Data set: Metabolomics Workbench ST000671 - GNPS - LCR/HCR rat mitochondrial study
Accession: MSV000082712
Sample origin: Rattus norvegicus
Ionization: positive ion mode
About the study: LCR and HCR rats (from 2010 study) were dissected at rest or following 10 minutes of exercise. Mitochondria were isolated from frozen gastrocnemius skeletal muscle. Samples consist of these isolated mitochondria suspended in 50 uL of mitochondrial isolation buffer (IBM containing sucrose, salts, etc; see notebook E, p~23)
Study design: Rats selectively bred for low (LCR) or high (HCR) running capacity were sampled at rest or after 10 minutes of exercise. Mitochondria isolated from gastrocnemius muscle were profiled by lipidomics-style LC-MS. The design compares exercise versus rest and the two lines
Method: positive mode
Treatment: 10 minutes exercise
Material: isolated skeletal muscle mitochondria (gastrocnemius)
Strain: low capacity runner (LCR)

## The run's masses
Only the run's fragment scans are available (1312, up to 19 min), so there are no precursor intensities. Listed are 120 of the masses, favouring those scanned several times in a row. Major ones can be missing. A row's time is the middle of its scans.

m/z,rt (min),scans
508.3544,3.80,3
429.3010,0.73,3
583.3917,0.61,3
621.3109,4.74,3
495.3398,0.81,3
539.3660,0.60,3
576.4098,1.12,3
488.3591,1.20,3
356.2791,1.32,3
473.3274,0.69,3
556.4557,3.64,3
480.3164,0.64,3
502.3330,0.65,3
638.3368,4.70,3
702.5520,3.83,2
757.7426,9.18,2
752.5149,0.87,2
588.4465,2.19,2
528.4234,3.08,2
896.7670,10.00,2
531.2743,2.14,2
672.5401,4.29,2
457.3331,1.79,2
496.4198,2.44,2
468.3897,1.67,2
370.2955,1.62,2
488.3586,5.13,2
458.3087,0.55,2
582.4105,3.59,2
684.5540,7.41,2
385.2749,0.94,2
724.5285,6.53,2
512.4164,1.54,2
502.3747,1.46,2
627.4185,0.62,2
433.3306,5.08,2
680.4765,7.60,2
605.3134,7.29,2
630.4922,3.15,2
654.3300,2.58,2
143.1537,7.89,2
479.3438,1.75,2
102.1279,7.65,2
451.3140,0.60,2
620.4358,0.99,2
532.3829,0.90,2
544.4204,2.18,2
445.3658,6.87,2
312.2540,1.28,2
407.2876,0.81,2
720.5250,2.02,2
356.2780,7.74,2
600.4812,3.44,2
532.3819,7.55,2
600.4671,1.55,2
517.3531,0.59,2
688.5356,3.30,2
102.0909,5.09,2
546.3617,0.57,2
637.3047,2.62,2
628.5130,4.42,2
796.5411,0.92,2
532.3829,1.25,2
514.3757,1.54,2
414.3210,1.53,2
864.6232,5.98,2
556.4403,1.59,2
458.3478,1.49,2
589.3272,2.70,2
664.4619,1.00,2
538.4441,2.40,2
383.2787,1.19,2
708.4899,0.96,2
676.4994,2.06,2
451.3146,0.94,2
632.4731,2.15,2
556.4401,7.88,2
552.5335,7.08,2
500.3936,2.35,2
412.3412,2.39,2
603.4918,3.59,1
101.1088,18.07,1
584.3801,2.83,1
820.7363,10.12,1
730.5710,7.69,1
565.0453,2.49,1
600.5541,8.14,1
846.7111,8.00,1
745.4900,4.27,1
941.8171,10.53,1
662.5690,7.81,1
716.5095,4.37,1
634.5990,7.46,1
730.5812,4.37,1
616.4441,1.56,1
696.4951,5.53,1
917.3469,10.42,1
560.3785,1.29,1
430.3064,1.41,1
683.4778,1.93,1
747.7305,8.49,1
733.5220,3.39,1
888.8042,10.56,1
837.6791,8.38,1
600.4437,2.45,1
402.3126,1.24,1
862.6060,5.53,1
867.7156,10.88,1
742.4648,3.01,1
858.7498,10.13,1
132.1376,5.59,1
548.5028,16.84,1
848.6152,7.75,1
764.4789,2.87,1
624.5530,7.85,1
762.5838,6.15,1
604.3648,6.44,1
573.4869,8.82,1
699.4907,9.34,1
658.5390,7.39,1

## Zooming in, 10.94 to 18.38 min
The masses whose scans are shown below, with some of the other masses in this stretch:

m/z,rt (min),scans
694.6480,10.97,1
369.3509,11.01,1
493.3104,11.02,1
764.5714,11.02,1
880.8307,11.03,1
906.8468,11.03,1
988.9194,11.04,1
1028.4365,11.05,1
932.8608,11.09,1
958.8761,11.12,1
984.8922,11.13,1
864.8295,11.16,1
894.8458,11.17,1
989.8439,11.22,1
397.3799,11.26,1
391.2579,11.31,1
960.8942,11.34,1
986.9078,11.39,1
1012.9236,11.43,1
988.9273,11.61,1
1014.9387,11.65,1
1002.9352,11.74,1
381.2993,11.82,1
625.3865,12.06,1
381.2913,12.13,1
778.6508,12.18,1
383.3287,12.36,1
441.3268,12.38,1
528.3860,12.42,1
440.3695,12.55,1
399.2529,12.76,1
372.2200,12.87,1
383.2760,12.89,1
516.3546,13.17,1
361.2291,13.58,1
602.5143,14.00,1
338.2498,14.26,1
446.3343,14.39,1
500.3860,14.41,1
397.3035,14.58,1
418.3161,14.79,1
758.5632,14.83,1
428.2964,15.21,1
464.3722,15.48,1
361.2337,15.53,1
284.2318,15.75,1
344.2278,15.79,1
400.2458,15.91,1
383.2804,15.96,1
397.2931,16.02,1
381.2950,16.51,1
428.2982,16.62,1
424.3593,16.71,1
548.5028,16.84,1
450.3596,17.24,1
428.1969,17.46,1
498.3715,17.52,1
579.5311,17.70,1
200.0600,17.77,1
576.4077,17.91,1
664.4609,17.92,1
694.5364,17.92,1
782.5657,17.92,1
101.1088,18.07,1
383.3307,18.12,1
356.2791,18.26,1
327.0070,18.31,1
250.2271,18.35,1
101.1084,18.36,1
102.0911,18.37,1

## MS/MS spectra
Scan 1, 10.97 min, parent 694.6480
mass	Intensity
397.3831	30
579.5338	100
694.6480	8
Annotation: Formula candidates: C47H84NO2+, score 0.79. The first would be C47H80O2 as [M+NH4]+. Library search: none.

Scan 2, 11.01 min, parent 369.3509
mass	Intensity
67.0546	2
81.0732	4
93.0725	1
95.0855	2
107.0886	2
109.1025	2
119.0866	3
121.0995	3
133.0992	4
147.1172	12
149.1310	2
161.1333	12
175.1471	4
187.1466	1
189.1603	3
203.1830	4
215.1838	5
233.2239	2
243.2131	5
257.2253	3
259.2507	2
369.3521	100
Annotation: Ion formula C27H45+; adduct and structure open. Class: Steroids and steroid derivatives.
Peaks: 67.0546 = C5H7+ | 95.0855 = C7H11+ | 109.1025 = C8H13+ | 119.0866 = C9H11+ | 147.1172 = C11H15+ | 161.1333 = C12H17+ | 175.1471 = C13H19+ | 257.2253 = C19H29+ | 369.3521 = precursor

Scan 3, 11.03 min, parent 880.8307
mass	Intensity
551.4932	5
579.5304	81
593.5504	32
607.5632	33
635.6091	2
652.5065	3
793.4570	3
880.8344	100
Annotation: Lipid: TG 52:0 (C55H106O6, [M+NH4]+).
Peaks: 593.5504 = C38H73O4+ | 607.5632 = C39H75O4+ | 880.8344 = precursor

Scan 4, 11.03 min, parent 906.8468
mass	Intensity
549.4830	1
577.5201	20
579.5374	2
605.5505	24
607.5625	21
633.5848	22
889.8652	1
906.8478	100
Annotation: triacylglycerol; TG 54:1; C57H108O6; [M+NH4]+. Sum composition; the individual chains are not resolved.
Peaks: 577.5201 = C37H69O4+ | 579.5374 = C37H71O4+ | 605.5505 = C39H73O4+ | 607.5625 = C39H75O4+ | 633.5848 = C41H77O4+ | 906.8478 = precursor

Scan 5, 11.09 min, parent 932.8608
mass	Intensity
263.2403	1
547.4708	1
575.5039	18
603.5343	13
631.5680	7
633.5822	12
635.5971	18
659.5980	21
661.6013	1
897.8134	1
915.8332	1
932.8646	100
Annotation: triacylglycerol; TG 56:2; C59H110O6; [M+NH4]+.
Peaks: 575.5039 = C37H67O4+ | 603.5343 = C39H71O4+ | 631.5680 = C41H75O4+ | 633.5822 = C41H77O4+ | 635.5971 = C41H79O4+ | 659.5980 = C43H79O4+ | 915.8332 = C59H111O6+ (NH3 lost) | 932.8646 = precursor

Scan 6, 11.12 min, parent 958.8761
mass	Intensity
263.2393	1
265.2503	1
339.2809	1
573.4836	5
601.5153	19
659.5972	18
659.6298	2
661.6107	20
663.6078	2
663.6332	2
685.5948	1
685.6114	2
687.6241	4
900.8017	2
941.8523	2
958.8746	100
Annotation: Lipid: TG 58:3 (C61H112O6, [M+NH4]+).
Peaks: 601.5153 = C39H69O4+ | 659.5972 = C43H79O4+ | 659.6298 = C44H83O3+ | 661.6107 = C43H81O4+ | 663.6332 = C43H83O4+ | 685.6114 = C45H81O4+ | 687.6241 = C45H83O4+ | 900.8017 = C57H106NO6+ (C4H10 lost) | 941.8523 = C61H113O6+ (NH3 lost) | 958.8746 = precursor

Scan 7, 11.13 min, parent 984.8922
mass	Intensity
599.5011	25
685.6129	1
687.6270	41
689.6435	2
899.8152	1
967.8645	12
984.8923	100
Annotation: Lipid: TG 60:4 (C63H114O6, [M+NH4]+).
Peaks: 599.5011 = C39H67O4+ | 687.6270 = C45H83O4+ | 689.6435 = C45H85O4+ | 967.8645 = C63H115O6+ (NH3 lost) | 984.8923 = precursor

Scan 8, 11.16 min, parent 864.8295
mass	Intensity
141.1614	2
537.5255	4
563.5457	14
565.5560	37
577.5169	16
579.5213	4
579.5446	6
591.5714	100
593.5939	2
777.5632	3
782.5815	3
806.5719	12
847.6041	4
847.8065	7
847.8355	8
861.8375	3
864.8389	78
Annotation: Tentative composition C55H110NO5+.
Peaks: 565.5560 = C37H73O3+ | 591.5714 = C39H75O3+ | 847.8065 = C55H107O5+ (NH3 lost) | 864.8389 = precursor

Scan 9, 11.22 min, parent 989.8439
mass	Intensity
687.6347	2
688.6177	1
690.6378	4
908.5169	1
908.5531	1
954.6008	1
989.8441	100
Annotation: Tentative composition C63H114NaO6+. This ion alone may not settle the call.

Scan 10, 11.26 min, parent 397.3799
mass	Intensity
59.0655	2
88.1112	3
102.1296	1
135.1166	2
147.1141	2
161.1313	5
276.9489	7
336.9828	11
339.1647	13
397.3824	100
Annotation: Small ions: 135.1166 C10H15+, 88.1112 C5H14N+. Formula: undetermined. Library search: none.

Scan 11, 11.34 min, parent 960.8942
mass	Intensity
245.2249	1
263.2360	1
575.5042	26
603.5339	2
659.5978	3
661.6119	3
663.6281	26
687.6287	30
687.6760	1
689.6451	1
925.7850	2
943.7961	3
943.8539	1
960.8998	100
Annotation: triacylglycerol; TG 58:2; C61H114O6; [M+NH4]+.
Peaks: 575.5042 = C37H67O4+ | 603.5339 = C39H71O4+ | 659.5978 = C43H79O4+ | 661.6119 = C43H81O4+ | 663.6281 = C43H83O4+ | 687.6287 = C45H83O4+ | 960.8998 = precursor

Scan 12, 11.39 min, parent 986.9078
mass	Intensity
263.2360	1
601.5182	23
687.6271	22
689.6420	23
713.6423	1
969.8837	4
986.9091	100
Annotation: Lipid: TG 60:3 (C63H116O6, [M+NH4]+).
Peaks: 601.5182 = C39H69O4+ | 687.6271 = C45H83O4+ | 689.6420 = C45H85O4+ | 713.6423 = C47H85O4+ | 969.8837 = C63H117O6+ (NH3 lost) | 986.9091 = precursor

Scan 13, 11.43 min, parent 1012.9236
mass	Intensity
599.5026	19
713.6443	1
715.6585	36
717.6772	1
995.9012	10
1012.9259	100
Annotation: Level 3: TG 62:4 | C65H118O6 | [M+NH4]+.
Peaks: 599.5026 = C39H67O4+ | 715.6585 = C47H87O4+ | 995.9012 = C65H119O6+ (NH3 lost) | 1012.9259 = precursor

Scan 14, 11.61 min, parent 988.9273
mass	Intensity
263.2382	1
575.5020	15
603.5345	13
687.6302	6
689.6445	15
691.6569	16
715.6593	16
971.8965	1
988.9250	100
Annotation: Lipid: TG 60:2 (C63H118O6, [M+NH4]+). Only the total of carbons and double bonds is known.
Peaks: 575.5020 = C37H67O4+ | 603.5345 = C39H71O4+ | 687.6302 = C45H83O4+ | 689.6445 = C45H85O4+ | 691.6569 = C45H87O4+ | 715.6593 = C47H87O4+ | 988.9250 = precursor

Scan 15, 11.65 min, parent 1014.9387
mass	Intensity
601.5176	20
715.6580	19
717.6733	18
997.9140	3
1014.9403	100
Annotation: Tentative composition C65H124NO6+.
Peaks: 601.5176 = C39H69O4+ | 715.6580 = C47H87O4+ | 717.6733 = C47H89O4+ | 997.9140 = C65H121O6+ (NH3 lost) | 1014.9403 = precursor

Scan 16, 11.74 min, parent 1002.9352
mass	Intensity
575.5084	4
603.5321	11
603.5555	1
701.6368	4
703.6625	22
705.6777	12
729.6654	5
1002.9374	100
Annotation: Ion formula C64H124NO6+; adduct and structure open. Class: Glycerolipids.
Peaks: 603.5321 = C39H71O4+ | 603.5555 = C36H75O6+ | 701.6368 = C45H83NO4+• | 703.6625 = C46H87O4+ | 705.6777 = C46H89O4+ | 729.6654 = C47H87NO4+• | 1002.9374 = precursor

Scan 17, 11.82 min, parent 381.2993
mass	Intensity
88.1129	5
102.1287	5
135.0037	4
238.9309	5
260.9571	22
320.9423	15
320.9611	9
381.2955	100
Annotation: Small ions: 102.1287 C6H16N+, 88.1129 C5H14N+. Formula: undetermined. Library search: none.

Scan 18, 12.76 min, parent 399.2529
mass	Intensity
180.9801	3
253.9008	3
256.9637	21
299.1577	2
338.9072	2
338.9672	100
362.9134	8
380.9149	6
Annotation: Tentative composition C18H40O7P+. Much of the strong signal is not assigned to this ion.

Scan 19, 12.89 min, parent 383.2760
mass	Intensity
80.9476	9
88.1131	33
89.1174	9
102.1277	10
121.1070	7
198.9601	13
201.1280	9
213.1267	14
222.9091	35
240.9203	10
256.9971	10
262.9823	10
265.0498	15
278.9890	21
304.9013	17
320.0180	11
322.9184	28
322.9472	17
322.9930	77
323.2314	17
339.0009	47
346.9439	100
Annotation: Small ions: 102.1277 C6H16N+, 88.1131 C5H14N+. Formula: undetermined. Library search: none.

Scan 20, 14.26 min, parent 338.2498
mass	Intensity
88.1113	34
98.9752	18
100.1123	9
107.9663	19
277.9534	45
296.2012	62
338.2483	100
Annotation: Small ions: 100.1123 C6H14N+, 88.1113 C5H14N+. Formula: undetermined. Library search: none.

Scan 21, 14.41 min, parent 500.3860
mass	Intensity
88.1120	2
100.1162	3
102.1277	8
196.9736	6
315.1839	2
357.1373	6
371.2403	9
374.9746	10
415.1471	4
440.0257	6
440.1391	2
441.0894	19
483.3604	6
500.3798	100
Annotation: Neutral losses: NH3 to 483.3604. Small ions: 102.1277 C6H16N+, 88.1120 C5H14N+. Formula: undetermined. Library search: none.

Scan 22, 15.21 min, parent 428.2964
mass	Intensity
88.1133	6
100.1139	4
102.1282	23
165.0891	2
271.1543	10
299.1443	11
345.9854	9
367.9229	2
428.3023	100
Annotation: Small ions: 102.1282 C6H16N+, 88.1133 C5H14N+. Formula: undetermined. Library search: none.

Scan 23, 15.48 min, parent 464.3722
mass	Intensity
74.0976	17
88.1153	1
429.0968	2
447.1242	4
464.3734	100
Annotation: Tentative composition C28H50NO4+. Class: Steroids and steroid derivatives.
Peaks: 74.0976 = C4H12N+ | 464.3734 = precursor

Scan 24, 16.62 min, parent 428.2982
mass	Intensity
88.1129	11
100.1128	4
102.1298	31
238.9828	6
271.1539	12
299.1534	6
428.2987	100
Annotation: Small ions: 100.1128 C6H14N+, 88.1129 C5H14N+. Formula: undetermined. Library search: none.

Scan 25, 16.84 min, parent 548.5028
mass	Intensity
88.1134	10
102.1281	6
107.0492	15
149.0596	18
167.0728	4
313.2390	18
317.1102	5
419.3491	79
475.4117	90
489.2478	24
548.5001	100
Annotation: [M+NH4]+ of C35H62O3; probably Irganox 1076, CCCCCCCCCCCCCCCCCCOC(=O)CCc1cc(C(C)(C)C)c(O)c(C(C)(C)C)c1 or a near isomer. Class: Fatty Acyls.
Chance of each structure for C35H62O3 [M+NH4]+: Irganox 1076, CCCCCCCCCCCCCCCCCCOC(=O)CCc1cc(C(C)(C)C)c(O)c(C(C)(C)C)c1 0.37 | octadecyl 3-(2,3-ditert-butyl-4-hydroxyphenyl)propanoate, CCCCCCCCCCCCCCCCCCOC(=O)CCc1ccc(O)c(C(C)(C)C)c1C(C)(C)C 0.03 | other 0.60
Peaks: 107.0492 = C7H7O+ | 149.0596 = C9H9O2+ | 475.4117 = C31H55O3+ (C4H11N lost) | 548.5001 = precursor

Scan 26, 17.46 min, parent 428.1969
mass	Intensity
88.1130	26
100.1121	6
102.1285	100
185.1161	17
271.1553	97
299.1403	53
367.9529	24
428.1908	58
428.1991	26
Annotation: Small ions: 102.1285 C6H16N+, 100.1121 C6H14N+, 88.1130 C5H14N+. Formula candidates: C26H26N3O3+, score 0.39; C24H31NO4P+, score 0.14. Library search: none.

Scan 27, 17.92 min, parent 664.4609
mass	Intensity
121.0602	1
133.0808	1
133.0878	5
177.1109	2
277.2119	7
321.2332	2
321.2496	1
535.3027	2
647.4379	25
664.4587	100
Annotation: Ion C34H66NO11+, likely [M+NH4]+ of C34H62O11; structure open. Class: Benzene and substituted derivatives.
Chance of each structure for C34H62O11 [M+NH4]+: Oxtoxynol-10, CC(C)(C)CC(C)(C)c1ccc(OCCOCCOCCOCCOCCOCCOCCOCCOCCOCCO)cc1 0.48 | other 0.52
Peaks: 647.4379 = C34H63O11+ (NH3 lost) | 664.4587 = precursor

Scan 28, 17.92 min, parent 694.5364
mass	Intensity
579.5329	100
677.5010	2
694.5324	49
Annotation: Tentative composition C37H77NO8P+. This scan alone may not settle the call.

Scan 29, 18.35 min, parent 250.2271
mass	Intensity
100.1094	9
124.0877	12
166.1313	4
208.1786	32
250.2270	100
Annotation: Tentative composition C15H28N3+. This scan alone may not settle the call.

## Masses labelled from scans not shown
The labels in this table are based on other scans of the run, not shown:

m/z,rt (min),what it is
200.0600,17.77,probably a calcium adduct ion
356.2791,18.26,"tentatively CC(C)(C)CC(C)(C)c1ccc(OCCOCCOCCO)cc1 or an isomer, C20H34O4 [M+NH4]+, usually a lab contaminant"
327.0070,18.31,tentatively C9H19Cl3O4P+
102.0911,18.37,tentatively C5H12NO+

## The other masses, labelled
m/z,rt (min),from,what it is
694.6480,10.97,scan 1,unknown
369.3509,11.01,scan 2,C27H45+
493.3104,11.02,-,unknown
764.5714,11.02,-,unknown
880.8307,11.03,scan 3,"TG 52:0, C55H106O6 [M+NH4]+"
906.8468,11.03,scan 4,"TG 54:1, C57H108O6 [M+NH4]+"
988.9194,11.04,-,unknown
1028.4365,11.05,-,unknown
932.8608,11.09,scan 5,"TG 56:2, C59H110O6 [M+NH4]+"
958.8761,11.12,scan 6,"TG 58:3, C61H112O6 [M+NH4]+"
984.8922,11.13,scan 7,"TG 60:4, C63H114O6 [M+NH4]+"
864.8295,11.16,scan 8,tentatively C55H110NO5+
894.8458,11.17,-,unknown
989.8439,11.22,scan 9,tentatively C63H114NaO6+
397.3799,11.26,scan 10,unknown
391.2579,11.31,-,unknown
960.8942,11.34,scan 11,"TG 58:2, C61H114O6 [M+NH4]+"
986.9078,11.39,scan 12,"TG 60:3, C63H116O6 [M+NH4]+"
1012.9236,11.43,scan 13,"TG 62:4, C65H118O6 [M+NH4]+"
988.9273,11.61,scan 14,"TG 60:2, C63H118O6 [M+NH4]+"
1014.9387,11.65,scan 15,tentatively C65H124NO6+
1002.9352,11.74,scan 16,C64H124NO6+
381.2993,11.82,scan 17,unknown
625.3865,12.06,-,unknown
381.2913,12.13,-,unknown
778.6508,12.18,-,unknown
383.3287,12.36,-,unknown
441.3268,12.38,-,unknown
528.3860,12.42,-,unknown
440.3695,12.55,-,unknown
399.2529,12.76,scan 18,tentatively C18H40O7P+ (the spectrum may be mixed)
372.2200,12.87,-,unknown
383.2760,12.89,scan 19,unknown
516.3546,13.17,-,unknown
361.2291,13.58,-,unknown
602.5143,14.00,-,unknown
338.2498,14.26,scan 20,unknown
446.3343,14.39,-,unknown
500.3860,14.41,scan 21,unknown
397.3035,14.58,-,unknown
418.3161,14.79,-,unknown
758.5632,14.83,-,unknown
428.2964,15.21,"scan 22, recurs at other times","unknown (perhaps background, or a peak's tail)"
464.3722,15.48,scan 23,tentatively C28H50NO4+
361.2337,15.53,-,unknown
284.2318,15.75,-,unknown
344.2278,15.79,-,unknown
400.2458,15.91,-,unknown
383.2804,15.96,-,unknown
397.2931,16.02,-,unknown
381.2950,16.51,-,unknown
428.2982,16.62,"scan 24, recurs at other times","unknown (perhaps background, or a peak's tail)"
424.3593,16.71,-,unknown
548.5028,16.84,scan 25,"likely Irganox 1076 or an isomer, C35H62O3 [M+NH4]+, usually a lab contaminant"
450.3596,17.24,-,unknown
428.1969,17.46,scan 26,unknown
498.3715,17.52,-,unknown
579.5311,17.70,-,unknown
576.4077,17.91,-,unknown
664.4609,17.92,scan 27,probably C34H62O11 [M+NH4]+
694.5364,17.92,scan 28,tentatively C37H77NO8P+
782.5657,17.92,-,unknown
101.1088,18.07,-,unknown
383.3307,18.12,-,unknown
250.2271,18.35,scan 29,tentatively C15H28N3+
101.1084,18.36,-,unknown